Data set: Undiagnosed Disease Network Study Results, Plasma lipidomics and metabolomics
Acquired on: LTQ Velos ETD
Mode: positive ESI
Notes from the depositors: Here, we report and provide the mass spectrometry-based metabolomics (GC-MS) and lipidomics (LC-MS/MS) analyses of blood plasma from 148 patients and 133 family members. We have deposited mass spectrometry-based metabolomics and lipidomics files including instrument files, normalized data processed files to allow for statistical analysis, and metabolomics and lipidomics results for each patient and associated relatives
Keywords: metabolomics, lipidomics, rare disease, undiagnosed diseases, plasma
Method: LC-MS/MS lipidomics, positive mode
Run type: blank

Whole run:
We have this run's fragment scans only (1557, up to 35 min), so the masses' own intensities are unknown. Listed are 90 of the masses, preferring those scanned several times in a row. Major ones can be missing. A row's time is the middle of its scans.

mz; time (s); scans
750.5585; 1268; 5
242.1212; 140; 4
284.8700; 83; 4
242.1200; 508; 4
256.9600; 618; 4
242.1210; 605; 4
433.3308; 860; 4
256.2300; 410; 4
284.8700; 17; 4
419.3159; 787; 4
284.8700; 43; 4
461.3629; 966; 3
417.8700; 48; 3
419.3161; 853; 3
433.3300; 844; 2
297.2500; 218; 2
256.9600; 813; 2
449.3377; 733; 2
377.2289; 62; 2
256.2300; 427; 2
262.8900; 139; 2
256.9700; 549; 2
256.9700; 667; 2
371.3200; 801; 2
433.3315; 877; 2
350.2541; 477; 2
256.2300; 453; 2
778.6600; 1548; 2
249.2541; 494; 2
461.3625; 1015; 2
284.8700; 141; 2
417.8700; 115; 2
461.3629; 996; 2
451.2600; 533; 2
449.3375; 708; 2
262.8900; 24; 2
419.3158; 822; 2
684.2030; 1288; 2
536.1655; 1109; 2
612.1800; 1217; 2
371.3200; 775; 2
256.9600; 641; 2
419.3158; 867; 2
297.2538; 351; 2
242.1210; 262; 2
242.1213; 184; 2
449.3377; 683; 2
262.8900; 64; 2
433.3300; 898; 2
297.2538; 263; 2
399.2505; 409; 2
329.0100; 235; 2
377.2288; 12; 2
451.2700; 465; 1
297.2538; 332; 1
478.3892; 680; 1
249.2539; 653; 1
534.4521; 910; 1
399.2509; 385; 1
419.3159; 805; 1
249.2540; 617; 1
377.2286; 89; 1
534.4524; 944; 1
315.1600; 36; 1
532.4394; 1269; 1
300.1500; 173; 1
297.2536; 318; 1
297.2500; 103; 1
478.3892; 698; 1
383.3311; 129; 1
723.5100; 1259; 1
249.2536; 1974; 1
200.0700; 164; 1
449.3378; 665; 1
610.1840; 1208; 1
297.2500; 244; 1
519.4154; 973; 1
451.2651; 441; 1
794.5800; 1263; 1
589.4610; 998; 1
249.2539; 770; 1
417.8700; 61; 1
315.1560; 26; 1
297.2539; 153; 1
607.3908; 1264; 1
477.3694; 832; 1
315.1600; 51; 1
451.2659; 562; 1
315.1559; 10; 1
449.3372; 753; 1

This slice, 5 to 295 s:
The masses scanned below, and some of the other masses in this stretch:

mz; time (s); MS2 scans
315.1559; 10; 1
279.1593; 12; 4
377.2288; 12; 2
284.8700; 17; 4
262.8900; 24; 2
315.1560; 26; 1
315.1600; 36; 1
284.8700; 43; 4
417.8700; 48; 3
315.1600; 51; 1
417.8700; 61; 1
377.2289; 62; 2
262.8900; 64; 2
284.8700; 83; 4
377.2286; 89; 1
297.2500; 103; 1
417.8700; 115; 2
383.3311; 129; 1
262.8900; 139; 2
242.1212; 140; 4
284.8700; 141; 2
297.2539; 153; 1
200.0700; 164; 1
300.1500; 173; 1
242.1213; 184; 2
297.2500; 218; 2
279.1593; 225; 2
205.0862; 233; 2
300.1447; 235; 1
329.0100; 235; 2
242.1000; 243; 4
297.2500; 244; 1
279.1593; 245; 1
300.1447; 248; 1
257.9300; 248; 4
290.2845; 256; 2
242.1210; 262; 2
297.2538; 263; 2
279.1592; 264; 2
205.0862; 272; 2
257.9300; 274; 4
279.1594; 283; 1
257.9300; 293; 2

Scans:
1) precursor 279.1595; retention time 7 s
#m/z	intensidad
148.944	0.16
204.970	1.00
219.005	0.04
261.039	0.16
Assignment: Ion formula probably C16H23O4+. This scan alone may not settle the call. Some main peaks are unassigned, so the spectrum may be mixed.

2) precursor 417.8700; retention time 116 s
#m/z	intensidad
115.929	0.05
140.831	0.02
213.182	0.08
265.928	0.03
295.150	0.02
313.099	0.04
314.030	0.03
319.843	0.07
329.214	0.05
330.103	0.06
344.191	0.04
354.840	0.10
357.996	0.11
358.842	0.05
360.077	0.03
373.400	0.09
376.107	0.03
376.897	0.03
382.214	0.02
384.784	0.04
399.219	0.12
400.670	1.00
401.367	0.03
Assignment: Reads as inorganic or metal-containing ion. This scan alone may not settle the call. Confidence 0.78.

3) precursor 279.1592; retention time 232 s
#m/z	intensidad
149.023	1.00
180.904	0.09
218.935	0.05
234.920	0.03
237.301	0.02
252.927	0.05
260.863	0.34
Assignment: C16H23O4+; most likely C16H22O4 as [M+H]+. No structure assigned. Confidence 0.87. Likely class: Benzene and substituted derivatives.
Annotated peaks: 149.023 = C8H5O3+

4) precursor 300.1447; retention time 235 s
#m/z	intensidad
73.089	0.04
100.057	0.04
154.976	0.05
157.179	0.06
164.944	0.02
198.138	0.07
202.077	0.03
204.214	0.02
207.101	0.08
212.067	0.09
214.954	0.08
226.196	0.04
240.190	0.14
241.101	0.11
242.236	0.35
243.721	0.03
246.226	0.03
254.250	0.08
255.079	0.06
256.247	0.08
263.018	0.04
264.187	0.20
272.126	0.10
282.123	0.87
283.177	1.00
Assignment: Ion formula probably C14H22NO6+. This scan alone may not settle the call. Some main peaks are unassigned, so the spectrum may be mixed.

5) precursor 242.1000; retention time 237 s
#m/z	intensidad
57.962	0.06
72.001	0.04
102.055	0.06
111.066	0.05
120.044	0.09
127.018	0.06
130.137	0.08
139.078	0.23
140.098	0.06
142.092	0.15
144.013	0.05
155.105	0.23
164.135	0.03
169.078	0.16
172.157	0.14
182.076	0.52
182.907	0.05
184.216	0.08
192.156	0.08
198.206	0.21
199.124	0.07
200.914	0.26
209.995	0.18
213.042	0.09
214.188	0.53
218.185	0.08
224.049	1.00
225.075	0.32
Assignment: Precursor loses NH3 to 225.075. By mass alone: 102.055 C4H8NO2+.

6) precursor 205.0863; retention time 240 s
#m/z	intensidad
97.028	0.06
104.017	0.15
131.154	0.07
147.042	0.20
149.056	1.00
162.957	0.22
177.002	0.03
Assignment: Ion formula probably C12H13O3+. This scan alone may not settle the call. Some main peaks are unassigned, so the spectrum may be mixed.

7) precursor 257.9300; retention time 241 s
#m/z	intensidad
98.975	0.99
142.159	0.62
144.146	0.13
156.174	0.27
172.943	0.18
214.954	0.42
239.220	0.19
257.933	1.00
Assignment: Unassigned.

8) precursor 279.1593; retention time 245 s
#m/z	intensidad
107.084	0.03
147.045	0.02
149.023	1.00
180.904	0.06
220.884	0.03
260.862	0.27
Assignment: C16H23O4+; most likely C16H22O4 as [M+H]+. No structure assigned. Confidence 0.87.
Annotated peaks: 149.023 = C8H5O3+

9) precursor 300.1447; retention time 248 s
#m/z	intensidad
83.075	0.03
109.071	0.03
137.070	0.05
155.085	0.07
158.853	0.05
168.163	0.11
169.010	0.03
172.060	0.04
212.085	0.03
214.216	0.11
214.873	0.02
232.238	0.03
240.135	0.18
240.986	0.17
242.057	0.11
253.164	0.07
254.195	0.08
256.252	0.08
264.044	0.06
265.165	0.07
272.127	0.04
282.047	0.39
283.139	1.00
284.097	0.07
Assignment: Ion formula probably C14H22NO6+. This scan alone may not settle the call.

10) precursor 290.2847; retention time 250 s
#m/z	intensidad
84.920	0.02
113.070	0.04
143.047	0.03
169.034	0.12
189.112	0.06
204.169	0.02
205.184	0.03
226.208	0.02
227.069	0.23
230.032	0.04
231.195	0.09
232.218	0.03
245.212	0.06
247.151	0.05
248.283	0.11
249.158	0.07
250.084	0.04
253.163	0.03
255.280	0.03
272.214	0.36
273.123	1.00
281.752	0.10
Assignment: Ion formula probably C20H36N+. This scan alone may not settle the call. Some main peaks are unassigned, so the spectrum may be mixed.

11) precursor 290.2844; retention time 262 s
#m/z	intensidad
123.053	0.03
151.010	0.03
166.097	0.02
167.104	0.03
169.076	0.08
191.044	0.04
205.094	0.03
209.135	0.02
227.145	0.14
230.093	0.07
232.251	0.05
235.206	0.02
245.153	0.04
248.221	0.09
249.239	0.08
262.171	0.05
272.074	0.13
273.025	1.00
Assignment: Ion formula probably C20H36N+. This scan alone may not settle the call. Some main peaks are unassigned, so the spectrum may be mixed.

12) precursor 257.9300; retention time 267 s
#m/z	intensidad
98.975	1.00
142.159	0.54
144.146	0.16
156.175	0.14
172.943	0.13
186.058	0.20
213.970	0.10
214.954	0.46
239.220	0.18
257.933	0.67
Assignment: No annotation.

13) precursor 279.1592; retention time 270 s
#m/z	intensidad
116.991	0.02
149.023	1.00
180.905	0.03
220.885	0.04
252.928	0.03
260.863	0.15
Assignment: C16H23O4+; most likely C16H22O4 as [M+H]+. No structure assigned. Confidence 0.87.
Annotated peaks: 149.023 = C8H5O3+

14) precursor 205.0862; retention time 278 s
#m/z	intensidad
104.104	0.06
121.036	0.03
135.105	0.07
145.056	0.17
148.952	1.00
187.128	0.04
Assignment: Ion formula probably C12H13O3+. This scan alone may not settle the call. Some main peaks are unassigned, so the spectrum may be mixed.

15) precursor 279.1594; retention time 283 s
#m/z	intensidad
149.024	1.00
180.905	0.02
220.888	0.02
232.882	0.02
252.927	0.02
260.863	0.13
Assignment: C16H23O4+; most likely C16H22O4 as [M+H]+. No structure assigned. Confidence 0.87.
Annotated peaks: 149.024 = C8H5O3+

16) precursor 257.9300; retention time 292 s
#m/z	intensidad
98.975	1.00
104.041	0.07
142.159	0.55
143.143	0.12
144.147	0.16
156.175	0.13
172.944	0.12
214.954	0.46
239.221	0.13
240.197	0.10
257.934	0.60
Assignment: Not annotated.

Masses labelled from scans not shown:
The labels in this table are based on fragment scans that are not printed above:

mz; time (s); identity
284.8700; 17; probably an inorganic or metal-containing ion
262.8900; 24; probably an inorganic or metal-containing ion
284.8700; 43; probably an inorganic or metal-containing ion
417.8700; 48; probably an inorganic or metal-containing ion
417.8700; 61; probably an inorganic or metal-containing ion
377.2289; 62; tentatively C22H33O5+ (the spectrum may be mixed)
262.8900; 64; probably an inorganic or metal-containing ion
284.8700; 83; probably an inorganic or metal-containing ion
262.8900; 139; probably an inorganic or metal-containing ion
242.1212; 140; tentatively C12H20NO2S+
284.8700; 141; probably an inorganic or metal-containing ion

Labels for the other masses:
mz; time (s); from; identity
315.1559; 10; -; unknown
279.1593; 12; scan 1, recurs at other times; tentatively C16H23O4+ (the spectrum may be mixed) (perhaps background, or a peak's tail)
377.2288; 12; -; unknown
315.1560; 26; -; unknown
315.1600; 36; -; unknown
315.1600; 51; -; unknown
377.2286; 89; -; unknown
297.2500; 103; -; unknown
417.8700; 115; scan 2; probably an inorganic or metal-containing ion
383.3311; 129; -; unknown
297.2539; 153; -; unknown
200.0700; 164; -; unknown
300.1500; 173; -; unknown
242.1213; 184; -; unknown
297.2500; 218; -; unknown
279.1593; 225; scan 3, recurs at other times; probably C16H22O4 [M+H]+ (perhaps background, or a peak's tail)
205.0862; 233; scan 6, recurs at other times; tentatively C12H13O3+ (the spectrum may be mixed) (perhaps background, or a peak's tail)
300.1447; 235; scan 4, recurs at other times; tentatively C14H22NO6+ (the spectrum may be mixed) (perhaps background, or a peak's tail)
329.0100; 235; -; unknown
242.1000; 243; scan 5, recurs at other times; unknown (perhaps background, or a peak's tail)
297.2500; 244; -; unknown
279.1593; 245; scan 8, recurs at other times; probably C16H22O4 [M+H]+ (perhaps background, or a peak's tail)
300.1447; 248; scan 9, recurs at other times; tentatively C14H22NO6+ (perhaps background, or a peak's tail)
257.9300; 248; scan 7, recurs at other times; unknown (perhaps background, or a peak's tail)
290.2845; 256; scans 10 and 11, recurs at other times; tentatively C20H36N+ (the spectrum may be mixed) (perhaps background, or a peak's tail)
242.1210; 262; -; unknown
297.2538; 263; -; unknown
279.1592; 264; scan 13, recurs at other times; probably C16H22O4 [M+H]+ (perhaps background, or a peak's tail)
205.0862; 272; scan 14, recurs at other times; tentatively C12H13O3+ (the spectrum may be mixed) (perhaps background, or a peak's tail)
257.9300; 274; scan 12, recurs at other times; unknown (perhaps background, or a peak's tail)
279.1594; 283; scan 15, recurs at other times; probably C16H22O4 [M+H]+ (perhaps background, or a peak's tail)
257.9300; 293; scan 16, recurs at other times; unknown (perhaps background, or a peak's tail)